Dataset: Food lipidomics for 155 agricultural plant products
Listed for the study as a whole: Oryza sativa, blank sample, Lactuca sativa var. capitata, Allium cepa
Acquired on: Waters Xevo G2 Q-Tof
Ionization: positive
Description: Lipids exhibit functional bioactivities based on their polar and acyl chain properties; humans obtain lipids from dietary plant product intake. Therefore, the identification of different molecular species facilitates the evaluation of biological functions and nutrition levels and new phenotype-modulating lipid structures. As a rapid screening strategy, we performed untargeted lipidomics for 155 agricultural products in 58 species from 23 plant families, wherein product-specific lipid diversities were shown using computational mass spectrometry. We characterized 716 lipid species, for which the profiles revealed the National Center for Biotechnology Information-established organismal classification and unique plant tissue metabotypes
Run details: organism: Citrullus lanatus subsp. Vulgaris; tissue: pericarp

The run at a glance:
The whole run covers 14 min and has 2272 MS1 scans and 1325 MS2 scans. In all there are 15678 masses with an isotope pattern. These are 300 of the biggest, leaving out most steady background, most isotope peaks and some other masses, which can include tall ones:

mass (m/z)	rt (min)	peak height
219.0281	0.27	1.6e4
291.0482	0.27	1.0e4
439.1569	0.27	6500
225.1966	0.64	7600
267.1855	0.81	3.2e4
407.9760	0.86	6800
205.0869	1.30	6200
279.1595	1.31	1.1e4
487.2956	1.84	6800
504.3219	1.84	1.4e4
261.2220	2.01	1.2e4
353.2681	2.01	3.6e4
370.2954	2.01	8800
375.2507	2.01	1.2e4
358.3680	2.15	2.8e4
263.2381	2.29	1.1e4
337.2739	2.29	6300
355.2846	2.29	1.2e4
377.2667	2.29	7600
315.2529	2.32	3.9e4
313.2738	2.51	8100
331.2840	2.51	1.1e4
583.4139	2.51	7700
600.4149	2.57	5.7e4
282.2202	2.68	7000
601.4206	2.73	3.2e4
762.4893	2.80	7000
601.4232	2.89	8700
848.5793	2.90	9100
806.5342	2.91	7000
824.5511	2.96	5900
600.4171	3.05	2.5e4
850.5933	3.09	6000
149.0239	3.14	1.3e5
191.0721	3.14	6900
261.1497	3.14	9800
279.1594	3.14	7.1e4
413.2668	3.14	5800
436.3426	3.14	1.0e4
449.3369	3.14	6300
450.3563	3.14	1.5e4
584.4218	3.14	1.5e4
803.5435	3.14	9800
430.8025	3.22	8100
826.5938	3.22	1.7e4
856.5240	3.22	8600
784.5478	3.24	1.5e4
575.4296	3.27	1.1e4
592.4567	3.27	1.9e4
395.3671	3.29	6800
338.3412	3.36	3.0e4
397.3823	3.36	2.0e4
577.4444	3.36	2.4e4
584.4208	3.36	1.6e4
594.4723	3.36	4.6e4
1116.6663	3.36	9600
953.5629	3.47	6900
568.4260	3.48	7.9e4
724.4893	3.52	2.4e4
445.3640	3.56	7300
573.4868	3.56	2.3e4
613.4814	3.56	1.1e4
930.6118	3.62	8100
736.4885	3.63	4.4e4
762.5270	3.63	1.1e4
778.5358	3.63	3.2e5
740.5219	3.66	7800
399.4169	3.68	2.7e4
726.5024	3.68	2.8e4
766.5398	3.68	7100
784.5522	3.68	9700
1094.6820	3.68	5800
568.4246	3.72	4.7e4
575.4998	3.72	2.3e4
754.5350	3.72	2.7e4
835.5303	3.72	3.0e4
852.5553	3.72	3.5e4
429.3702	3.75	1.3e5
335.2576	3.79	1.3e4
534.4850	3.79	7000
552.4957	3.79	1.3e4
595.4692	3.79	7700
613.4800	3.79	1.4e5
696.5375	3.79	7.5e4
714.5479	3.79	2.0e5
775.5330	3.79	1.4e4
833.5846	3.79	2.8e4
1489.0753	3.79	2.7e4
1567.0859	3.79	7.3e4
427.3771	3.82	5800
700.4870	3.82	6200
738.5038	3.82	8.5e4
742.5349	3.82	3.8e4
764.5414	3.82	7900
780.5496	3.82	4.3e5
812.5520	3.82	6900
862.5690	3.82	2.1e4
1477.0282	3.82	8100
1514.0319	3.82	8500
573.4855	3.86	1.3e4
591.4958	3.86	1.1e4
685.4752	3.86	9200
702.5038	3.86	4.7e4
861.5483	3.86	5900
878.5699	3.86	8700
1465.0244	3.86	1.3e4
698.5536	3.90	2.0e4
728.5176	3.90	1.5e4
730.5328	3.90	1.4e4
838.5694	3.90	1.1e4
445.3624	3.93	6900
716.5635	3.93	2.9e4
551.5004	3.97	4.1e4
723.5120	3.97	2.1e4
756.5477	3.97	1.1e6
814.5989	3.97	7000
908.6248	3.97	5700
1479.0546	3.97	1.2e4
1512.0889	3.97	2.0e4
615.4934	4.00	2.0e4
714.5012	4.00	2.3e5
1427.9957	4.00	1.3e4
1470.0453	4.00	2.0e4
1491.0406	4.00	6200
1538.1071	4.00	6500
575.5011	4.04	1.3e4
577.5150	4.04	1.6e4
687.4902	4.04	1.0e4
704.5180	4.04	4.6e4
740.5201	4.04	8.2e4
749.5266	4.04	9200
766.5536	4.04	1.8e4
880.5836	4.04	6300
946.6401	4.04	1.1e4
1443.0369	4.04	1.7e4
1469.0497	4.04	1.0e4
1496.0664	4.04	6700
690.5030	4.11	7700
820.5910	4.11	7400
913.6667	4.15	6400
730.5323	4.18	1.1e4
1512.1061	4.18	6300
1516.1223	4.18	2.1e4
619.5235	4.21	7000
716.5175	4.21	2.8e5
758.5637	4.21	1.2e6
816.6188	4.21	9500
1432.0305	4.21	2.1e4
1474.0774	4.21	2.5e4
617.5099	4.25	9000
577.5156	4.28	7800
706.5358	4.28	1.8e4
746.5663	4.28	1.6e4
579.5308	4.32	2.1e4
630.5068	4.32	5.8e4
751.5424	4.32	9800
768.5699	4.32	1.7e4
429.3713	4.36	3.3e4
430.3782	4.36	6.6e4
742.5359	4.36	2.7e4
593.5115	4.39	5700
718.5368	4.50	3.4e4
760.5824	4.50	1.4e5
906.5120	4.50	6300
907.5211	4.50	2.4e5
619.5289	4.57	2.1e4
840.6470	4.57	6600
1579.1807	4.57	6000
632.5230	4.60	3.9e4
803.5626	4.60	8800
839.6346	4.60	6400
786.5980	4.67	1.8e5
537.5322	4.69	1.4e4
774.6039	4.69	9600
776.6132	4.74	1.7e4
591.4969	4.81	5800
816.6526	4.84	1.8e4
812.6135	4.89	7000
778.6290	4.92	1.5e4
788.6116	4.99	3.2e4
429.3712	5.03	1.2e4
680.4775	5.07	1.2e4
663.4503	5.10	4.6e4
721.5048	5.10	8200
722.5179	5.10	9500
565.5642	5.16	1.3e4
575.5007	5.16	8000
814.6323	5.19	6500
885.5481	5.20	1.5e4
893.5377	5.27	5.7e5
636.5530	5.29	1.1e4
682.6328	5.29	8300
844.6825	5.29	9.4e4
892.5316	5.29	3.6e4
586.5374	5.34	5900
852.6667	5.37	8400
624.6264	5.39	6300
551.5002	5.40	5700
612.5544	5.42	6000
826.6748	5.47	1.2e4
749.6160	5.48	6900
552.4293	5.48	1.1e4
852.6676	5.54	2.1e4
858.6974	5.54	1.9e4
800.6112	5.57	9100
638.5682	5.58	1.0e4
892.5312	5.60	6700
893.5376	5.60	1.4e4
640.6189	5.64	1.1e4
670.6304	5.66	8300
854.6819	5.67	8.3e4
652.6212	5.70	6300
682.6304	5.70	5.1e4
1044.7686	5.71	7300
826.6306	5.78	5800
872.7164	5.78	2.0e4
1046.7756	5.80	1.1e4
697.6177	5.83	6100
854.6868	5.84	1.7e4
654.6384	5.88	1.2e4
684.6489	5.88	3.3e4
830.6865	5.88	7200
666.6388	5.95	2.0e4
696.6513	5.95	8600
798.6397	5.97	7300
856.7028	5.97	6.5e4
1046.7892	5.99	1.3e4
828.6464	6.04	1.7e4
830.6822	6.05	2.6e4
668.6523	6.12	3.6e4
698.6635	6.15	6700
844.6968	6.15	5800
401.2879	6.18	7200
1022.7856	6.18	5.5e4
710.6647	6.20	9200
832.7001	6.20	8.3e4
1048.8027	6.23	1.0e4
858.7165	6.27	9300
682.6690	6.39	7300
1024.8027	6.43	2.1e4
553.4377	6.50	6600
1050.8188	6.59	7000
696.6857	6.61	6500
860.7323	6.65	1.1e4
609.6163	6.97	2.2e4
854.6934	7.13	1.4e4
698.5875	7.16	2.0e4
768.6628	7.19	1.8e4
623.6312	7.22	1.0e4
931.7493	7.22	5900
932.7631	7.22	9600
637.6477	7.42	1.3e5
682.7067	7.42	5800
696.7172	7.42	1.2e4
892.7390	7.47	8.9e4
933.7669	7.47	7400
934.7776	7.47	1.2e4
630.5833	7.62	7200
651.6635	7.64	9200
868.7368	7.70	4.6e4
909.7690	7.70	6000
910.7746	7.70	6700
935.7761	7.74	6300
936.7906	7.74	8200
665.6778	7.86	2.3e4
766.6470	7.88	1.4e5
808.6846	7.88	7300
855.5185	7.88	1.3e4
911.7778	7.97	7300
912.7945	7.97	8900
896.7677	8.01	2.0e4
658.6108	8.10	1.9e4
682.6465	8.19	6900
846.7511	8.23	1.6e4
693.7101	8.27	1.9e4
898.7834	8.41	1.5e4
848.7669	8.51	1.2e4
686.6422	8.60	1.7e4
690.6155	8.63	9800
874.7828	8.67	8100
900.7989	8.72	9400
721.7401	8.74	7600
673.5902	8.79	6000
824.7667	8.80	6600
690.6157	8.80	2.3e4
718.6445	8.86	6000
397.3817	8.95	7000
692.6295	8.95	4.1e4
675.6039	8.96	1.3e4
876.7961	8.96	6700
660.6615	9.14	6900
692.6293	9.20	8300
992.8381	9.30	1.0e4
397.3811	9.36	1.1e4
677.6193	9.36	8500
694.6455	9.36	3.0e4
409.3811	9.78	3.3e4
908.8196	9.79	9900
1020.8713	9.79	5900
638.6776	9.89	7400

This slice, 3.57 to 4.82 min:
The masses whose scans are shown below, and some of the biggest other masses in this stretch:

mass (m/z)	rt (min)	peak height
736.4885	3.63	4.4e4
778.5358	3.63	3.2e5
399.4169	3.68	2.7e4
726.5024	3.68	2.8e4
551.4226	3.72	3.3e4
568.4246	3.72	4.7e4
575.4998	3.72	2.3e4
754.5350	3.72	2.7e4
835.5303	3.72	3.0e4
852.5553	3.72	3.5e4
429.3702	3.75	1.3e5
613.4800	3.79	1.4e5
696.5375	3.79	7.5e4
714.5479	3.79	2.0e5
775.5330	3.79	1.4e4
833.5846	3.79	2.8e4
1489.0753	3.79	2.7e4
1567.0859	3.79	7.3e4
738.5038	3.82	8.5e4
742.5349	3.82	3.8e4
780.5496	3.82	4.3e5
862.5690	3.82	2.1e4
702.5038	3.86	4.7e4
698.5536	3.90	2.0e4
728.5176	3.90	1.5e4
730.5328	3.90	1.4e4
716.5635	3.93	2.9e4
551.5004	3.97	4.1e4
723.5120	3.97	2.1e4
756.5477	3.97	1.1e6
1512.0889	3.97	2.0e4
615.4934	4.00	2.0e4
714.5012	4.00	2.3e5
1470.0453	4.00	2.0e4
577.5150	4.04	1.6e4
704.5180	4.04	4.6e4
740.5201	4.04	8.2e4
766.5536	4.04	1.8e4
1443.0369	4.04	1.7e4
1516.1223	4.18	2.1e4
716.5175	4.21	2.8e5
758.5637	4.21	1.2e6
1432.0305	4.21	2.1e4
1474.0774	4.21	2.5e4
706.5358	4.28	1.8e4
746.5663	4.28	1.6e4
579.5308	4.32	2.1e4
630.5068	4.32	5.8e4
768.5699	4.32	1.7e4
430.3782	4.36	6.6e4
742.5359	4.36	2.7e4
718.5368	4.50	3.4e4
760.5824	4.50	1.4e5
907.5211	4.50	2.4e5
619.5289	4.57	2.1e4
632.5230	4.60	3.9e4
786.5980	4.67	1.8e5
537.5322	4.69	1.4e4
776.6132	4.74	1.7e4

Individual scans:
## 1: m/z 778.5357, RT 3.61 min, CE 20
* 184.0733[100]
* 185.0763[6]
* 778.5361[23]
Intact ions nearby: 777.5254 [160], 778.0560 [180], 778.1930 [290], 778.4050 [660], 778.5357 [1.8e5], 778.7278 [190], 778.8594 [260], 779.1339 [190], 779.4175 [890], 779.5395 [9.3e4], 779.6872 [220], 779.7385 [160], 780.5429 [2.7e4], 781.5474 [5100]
Ion C44H77NO8P+, likely [M+H]+ of C44H76NO8P; structure open. (p = 0.89). Likely class: Glycerophospholipids.
Peak formulas, by exact mass: 184.0733 C5H15NO4P+ | 778.5361 precursor

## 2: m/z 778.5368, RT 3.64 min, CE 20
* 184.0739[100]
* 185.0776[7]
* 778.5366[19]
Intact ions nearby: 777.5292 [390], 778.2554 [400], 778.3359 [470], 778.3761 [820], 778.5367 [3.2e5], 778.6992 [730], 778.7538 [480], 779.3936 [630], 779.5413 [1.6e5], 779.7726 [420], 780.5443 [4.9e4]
Ion C44H77NO8P+, likely [M+H]+ of C44H76NO8P; structure open. (p = 0.89) Likely class: Glycerophospholipids.

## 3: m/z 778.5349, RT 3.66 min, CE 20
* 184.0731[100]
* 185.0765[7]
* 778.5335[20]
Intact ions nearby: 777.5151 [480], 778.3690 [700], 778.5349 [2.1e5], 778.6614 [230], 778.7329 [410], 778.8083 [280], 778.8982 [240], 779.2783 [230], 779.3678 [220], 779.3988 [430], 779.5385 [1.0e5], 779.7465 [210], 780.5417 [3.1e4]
Ion C44H77NO8P+, likely [M+H]+ of C44H76NO8P; structure open. (p = 0.82).
Peak formulas, by exact mass: 184.0731 C5H15NO4P+ | 778.5335 precursor

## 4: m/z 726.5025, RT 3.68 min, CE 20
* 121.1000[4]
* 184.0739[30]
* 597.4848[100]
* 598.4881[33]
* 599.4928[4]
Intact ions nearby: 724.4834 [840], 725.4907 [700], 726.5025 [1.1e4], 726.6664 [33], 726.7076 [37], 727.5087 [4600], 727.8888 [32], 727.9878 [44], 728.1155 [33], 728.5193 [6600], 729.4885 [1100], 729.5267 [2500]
Composition C40H73NO8P+; not identified further.

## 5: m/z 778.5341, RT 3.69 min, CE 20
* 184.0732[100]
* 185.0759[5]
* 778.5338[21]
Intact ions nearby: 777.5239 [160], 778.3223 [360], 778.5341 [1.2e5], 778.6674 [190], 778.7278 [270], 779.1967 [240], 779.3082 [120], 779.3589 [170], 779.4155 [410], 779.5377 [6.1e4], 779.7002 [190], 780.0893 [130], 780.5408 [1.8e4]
Ion C44H77NO8P+, likely [M+H]+ of C44H76NO8P; structure open. (p = 0.82).
Peak formulas, by exact mass: 184.0732 C5H15NO4P+ | 778.5338 precursor

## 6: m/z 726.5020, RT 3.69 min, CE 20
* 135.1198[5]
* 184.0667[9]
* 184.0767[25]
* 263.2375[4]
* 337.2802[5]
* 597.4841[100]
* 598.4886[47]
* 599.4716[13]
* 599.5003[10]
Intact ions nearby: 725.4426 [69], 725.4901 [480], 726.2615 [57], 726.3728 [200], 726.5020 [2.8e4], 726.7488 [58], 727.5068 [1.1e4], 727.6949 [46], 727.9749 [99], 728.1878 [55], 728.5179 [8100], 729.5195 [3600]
Composition C40H73NO8P+; not identified further.

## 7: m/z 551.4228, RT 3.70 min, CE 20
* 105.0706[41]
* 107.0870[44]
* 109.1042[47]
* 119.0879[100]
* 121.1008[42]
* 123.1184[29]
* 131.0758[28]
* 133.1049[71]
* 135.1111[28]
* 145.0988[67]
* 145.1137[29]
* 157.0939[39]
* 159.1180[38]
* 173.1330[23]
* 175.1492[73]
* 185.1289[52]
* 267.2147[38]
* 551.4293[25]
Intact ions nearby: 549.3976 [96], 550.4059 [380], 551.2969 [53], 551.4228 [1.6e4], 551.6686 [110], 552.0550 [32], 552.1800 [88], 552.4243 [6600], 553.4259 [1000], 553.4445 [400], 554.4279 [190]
Tentative composition C40H55O+. Some main peaks are unassigned, so the spectrum may be mixed.

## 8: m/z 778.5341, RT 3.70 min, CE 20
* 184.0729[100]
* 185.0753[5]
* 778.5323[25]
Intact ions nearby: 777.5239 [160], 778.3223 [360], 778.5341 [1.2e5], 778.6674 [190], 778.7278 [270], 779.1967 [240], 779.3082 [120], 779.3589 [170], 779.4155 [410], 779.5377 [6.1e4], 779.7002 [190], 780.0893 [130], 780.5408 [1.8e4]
Ion C44H77NO8P+, likely [M+H]+ of C44H76NO8P; structure open. (p = 0.82).
Peak formulas, by exact mass: 184.0729 C5H15NO4P+ | 778.5323 precursor

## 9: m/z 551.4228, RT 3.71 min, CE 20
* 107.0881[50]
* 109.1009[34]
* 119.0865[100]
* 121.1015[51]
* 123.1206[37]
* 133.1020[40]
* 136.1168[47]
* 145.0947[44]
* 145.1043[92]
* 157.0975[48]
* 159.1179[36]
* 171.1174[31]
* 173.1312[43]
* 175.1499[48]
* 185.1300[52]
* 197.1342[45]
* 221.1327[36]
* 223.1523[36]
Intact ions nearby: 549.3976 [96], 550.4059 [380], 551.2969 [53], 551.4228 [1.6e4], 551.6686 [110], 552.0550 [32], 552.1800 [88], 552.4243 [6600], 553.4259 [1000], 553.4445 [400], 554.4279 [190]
Tentative composition C40H55O+. Some main peaks are unassigned, so the spectrum may be mixed.

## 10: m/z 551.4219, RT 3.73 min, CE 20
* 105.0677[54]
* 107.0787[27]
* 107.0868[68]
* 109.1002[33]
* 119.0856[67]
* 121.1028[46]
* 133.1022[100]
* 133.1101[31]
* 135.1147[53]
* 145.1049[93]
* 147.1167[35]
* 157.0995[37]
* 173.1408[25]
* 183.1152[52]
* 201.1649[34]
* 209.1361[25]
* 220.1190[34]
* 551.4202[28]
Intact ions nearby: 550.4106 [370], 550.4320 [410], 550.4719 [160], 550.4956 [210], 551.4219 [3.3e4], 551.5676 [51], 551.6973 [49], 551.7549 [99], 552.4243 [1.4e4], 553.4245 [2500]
Tentative composition C40H55O+. (p = 0.69).
Peak formulas, by exact mass: 107.0868 C8H11+ | 109.1002 C8H13+ | 119.0856 C9H11+ | 121.1028 C9H13+ | 133.1022 C10H13+ | 147.1167 C11H15+ | 157.0995 C12H13+ | 183.1152 C14H15+ | 201.1649 C15H21+ | 551.4202 precursor

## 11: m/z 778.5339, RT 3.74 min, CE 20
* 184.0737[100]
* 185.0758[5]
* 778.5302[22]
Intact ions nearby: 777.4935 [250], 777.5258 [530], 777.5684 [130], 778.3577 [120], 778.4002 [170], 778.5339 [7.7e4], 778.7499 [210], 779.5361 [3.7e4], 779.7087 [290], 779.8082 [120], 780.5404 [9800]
Ion C44H77NO8P+, likely [M+H]+ of C44H76NO8P; structure open. (p = 0.82)

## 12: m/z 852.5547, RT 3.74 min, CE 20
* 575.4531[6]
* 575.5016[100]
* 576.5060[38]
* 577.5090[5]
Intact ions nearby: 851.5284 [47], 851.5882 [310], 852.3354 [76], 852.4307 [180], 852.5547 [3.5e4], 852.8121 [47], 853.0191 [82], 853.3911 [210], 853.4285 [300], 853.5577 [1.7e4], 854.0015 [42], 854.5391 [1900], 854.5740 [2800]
Tentative composition C43H83NO13P+. (p = 0.83). Likely class: Glycerophospholipids.
Peak formulas, by exact mass: 575.4531 C32H63O8+

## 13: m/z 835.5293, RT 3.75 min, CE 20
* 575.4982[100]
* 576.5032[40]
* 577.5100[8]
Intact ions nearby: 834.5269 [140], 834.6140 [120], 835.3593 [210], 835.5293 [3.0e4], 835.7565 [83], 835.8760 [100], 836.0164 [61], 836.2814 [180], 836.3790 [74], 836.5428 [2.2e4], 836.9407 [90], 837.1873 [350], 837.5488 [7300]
Tentatively the lipid PI 34:2 (C43H79O13P, [M+H]+). (p = 0.64)

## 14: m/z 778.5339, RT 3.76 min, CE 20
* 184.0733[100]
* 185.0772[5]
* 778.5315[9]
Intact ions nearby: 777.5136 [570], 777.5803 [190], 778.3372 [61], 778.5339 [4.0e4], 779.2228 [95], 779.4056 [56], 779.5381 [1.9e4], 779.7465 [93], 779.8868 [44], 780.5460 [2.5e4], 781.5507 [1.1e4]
Ion C44H77NO8P+, likely [M+H]+ of C44H76NO8P; structure open. (p = 0.86).
Peak formulas, by exact mass: 184.0733 C5H15NO4P+ | 778.5315 precursor

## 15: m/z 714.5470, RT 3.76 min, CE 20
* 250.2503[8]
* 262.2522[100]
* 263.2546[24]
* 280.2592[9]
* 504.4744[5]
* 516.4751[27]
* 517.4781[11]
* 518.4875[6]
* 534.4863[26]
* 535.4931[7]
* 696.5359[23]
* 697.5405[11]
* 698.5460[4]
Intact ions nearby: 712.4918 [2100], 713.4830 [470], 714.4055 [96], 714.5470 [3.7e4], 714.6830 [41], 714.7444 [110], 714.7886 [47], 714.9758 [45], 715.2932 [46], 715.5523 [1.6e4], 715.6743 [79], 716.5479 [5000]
Tentatively the lipid HexCer 34:2;O3 (C40H75NO9, [M+H]+). (p = 0.52).
Peak formulas, by exact mass: 250.2503 C17H32N+ | 262.2522 C18H32N+ | 504.4744 C33H62NO2+ | 516.4751 C34H62NO2+ | 518.4875 C34H64NO2+ | 534.4863 C34H64NO3+ | 535.4931 C38H63O+ | 696.5359 C40H74NO8+ loss of H2O

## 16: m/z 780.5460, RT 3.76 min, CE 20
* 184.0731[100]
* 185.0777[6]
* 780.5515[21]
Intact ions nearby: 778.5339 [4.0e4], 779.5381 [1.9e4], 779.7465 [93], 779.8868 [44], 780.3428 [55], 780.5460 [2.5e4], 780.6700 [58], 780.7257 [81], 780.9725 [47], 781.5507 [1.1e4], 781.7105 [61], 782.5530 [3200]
Ion C44H79NO8P+, likely [M+H]+ of C44H78NO8P; structure open. This scan alone may not settle the call. (p = 0.90).
Peak formulas, by exact mass: 184.0731 C5H15NO4P+ | 780.5515 precursor

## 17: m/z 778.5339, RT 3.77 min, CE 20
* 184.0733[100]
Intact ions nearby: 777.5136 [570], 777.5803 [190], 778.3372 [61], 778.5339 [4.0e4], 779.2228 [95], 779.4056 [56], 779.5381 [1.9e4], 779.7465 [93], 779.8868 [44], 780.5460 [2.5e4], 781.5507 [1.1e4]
Ion C44H77NO8P+, likely [M+H]+ of C44H76NO8P; structure open. (p = 0.82).
Peak formulas, by exact mass: 184.0733 C5H15NO4P+

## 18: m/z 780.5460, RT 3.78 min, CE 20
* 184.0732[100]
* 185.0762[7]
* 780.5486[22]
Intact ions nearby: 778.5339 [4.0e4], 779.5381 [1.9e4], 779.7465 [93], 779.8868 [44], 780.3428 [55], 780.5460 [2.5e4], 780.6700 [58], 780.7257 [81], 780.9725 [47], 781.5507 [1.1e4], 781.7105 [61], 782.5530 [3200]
Ion C44H79NO8P+, likely [M+H]+ of C44H78NO8P; structure open. (p = 0.90). Likely class: Glycerophospholipids. This scan alone may not settle the call.
Peak formulas, by exact mass: 184.0732 C5H15NO4P+ | 780.5486 precursor

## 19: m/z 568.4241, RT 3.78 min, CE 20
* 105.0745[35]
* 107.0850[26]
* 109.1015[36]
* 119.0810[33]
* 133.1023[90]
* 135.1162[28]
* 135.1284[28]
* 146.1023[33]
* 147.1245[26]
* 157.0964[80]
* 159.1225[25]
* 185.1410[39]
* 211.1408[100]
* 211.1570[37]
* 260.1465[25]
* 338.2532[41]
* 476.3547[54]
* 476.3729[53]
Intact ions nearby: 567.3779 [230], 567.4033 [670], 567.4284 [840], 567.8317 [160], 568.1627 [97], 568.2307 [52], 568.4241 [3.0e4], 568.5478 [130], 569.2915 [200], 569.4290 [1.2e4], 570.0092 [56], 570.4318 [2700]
Small ions: 147.1245 C5H15N4O+, 109.1015 C8H13+. No confident formula. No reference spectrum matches.

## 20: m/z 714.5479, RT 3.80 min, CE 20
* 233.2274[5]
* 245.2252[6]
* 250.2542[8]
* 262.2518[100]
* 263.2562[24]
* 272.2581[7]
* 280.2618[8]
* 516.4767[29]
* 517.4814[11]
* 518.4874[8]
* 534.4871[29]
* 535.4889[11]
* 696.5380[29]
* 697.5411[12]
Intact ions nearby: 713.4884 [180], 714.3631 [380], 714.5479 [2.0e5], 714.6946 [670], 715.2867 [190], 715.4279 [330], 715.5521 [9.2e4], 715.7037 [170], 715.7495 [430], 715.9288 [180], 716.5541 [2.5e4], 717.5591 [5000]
Tentatively the lipid HexCer 34:2;O3 (C40H75NO9, [M+H]+). (p = 0.53).
Peak formulas, by exact mass: 233.2274 C17H29+ | 245.2252 C18H29+ | 250.2542 C17H32N+ | 262.2518 C18H32N+ | 272.2581 C16H34NO2+ | 280.2618 C18H34NO+ | 516.4767 C34H62NO2+ | 534.4871 C34H64NO3+ | 696.5380 C40H74NO8+ loss of H2O

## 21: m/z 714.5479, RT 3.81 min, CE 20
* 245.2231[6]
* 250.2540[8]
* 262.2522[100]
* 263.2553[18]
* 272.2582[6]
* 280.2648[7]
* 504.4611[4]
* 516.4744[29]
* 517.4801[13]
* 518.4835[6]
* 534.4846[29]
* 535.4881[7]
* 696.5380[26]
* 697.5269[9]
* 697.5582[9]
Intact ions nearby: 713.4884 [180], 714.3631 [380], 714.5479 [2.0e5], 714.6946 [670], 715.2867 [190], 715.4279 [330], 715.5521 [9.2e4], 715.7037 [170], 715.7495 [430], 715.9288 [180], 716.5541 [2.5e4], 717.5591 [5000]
Tentatively the lipid HexCer 34:2;O3 (C40H75NO9, [M+H]+). (p = 0.59).
Peak formulas, by exact mass: 250.2540 C17H32N+ | 262.2522 C18H32N+ | 272.2582 C16H34NO2+ | 280.2648 C18H34NO+ | 504.4611 C29H62NO5+ | 516.4744 C34H62NO2+ | 534.4846 C34H64NO3+ | 696.5380 C40H74NO8+ loss of H2O | 697.5269 C40H73O9+ loss of NH3

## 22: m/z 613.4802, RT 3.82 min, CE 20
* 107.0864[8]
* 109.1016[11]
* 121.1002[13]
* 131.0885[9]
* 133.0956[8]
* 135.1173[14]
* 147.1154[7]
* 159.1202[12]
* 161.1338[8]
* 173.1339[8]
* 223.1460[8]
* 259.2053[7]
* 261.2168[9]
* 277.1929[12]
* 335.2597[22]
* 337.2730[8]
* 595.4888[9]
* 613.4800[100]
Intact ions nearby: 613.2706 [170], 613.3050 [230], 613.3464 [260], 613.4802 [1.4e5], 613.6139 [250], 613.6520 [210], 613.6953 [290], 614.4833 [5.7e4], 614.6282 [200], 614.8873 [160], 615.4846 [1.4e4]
Ion C39H65O5+, likely [M+H]+ of C39H64O5; structure open. (p = 0.90).
Peak formulas, by exact mass: 107.0864 C8H11+ | 109.1016 C8H13+ | 121.1002 C9H13+ | 135.1173 C10H15+ | 147.1154 C11H15+ | 161.1338 C12H17+ | 173.1339 C13H17+ | 223.1460 C17H19+ | 259.2053 C18H27O+ | 277.1929 C21H25+ | 335.2597 C21H35O3+ | 337.2730 C21H37O3+ | 613.4800 precursor

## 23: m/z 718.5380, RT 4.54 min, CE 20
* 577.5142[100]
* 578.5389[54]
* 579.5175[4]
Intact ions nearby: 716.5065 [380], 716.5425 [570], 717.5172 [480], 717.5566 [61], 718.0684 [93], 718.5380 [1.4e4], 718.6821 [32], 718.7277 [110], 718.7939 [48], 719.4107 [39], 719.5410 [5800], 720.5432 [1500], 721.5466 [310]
[M+H]+ of PE 34:1, C39H76NO8P (rule-based lipid annotation).
Peak formulas, by exact mass: 579.5175 C33H72O5P+

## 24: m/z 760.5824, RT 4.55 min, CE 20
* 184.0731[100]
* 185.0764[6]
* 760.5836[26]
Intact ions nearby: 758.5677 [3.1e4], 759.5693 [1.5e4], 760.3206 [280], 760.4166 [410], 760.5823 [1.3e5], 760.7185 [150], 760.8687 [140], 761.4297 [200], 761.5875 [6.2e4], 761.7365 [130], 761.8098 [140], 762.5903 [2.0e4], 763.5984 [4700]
Ion C42H83NO8P+, likely [M+H]+ of C42H82NO8P; structure open. (p = 0.98). Likely class: Glycerophospholipids.
Peak formulas, by exact mass: 184.0731 C5H15NO4P+ | 760.5836 precursor

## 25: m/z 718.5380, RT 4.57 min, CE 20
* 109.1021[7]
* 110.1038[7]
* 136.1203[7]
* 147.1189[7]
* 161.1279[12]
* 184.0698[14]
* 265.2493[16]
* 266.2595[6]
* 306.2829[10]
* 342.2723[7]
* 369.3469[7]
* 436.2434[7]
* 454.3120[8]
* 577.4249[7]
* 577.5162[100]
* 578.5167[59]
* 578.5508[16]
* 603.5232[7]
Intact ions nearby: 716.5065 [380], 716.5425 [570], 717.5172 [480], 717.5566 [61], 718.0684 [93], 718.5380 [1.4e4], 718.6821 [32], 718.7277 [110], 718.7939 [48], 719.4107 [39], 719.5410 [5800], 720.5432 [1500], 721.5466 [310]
Composition C39H77NO8P+; not identified further. (p = 0.99). Likely class: Glycerophospholipids.
Peak formulas, by exact mass: 109.1021 C8H13+ | 436.2434 C20H39NO7P+ | 577.4249 C31H62O7P+ | 577.5162 C37H69O4+ | 578.5167 C36H68NO4+ | 578.5508 C37H72NO3+

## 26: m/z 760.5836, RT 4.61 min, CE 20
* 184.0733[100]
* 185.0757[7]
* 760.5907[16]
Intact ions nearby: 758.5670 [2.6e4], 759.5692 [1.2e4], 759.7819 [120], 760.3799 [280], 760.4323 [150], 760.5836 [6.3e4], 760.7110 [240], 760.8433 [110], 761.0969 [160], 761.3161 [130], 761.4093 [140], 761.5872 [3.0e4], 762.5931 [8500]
Ion C42H83NO8P+, likely [M+H]+ of C42H82NO8P; structure open. (p = 0.98).
Peak formulas, by exact mass: 184.0733 C5H15NO4P+ | 760.5907 precursor

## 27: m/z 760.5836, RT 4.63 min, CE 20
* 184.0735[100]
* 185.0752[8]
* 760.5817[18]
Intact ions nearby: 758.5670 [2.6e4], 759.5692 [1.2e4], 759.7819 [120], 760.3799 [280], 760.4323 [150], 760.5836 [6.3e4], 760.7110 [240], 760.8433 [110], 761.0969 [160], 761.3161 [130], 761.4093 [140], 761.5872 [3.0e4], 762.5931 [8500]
Ion C42H83NO8P+, likely [M+H]+ of C42H82NO8P; structure open. (p = 0.96).
Peak formulas, by exact mass: 184.0735 C5H15NO4P+ | 760.5817 precursor

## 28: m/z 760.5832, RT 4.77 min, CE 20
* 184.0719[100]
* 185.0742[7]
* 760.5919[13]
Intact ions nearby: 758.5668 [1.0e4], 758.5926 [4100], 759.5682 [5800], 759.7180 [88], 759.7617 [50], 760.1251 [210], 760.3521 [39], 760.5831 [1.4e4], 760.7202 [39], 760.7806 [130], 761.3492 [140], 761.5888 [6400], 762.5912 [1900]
[M+H]+ of PC 34:1, C42H82NO8P (rule-based lipid annotation).
Peak formulas, by exact mass: 184.0719 C5H15NO4P+ | 760.5919 precursor

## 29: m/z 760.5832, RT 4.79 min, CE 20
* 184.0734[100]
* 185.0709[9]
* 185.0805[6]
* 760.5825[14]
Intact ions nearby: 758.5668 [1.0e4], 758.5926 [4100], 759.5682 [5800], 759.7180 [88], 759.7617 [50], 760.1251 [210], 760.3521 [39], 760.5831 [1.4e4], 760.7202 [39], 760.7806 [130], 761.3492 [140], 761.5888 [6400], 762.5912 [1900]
PC 34:1, C42H82NO8P, [M+H]+; phosphatidylcholine by its class-specific fragments.
Peak formulas, by exact mass: 184.0734 C5H15NO4P+ | 185.0805 C9H13O4+ | 760.5825 precursor

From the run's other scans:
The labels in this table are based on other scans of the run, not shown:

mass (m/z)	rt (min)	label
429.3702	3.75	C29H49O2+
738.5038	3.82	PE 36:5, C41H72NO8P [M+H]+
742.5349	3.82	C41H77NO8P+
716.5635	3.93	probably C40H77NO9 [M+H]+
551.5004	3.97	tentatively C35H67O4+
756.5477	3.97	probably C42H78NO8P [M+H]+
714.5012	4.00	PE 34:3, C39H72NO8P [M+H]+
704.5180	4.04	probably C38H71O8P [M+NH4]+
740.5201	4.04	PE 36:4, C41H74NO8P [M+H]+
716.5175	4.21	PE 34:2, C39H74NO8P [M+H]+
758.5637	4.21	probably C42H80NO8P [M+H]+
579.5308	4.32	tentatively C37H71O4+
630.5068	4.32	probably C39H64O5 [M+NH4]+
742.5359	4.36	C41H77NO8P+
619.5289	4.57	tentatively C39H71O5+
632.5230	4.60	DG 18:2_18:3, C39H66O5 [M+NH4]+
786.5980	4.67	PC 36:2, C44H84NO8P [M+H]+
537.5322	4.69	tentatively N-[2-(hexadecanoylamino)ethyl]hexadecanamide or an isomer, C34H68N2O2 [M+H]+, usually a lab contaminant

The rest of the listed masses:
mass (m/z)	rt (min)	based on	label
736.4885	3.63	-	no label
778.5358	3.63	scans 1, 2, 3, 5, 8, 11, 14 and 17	probably C44H76NO8P [M+H]+
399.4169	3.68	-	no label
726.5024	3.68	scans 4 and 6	probably C40H73NO8P+
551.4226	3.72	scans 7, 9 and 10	tentatively C40H55O+ (the spectrum may be mixed)
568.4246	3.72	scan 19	no label
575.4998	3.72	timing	probably an in-source fragment of the molecule that gives 835.5303 (tentatively PI 34:2)
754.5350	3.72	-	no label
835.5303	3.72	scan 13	tentatively PI 34:2, C43H79O13P [M+H]+
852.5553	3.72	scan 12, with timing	probably [M+NH4]+ of the molecule that gives 835.5303 (tentatively PI 34:2)
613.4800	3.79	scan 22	probably C39H64O5 [M+H]+
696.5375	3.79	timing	probably [M+H-H2O]+ of the molecule that gives 714.5479 (tentatively HexCer 34:2;O3)
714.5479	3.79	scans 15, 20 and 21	tentatively HexCer 34:2;O3, C40H75NO9 [M+H]+
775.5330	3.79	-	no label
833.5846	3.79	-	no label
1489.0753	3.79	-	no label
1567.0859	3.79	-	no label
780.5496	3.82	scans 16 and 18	probably C44H78NO8P [M+H]+
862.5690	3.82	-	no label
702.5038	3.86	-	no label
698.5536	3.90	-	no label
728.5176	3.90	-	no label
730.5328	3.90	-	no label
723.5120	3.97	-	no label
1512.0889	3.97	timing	probably [2M+H]+ of the molecule that gives 756.5477 (C42H78NO8P)
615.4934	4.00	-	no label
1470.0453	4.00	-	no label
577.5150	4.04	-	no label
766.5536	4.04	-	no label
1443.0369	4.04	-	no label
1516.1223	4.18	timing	probably [2M+H]+ of the molecule that gives 758.5637 (C42H80NO8P)
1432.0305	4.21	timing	probably [2M+H]+ of the molecule that gives 716.5175 (PE 34:2)
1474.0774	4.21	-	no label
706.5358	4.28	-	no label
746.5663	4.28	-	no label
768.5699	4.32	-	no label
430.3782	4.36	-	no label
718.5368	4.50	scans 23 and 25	PE 34:1, C39H76NO8P [M+H]+
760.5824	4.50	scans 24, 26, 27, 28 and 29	PC 34:1, C42H82NO8P [M+H]+
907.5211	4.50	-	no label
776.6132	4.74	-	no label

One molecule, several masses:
- At 3.72 min, 3 masses probably come from one molecule, tentatively PI 34:2 (C43H79O13P): 835.5303 [M+H]+, 852.5553 [M+NH4]+ and 575.4998 fragment.
- At 3.79 min, 2 masses probably come from one molecule, tentatively HexCer 34:2;O3 (C40H75NO9): 714.5479 [M+H]+ and 696.5375 [M+H-H2O]+.
- At 3.97 min, 2 masses probably come from one molecule, C42H78NO8P: 756.5477 [M+H]+ and 1512.0889 [2M+H]+.
- At 4.21 min, 2 masses probably come from one molecule, PE 34:2 (C39H74NO8P): 716.5175 [M+H]+ and 1432.0305 [2M+H]+.
- At 4.21 min, 2 masses probably come from one molecule, C42H80NO8P: 758.5637 [M+H]+ and 1516.1223 [2M+H]+.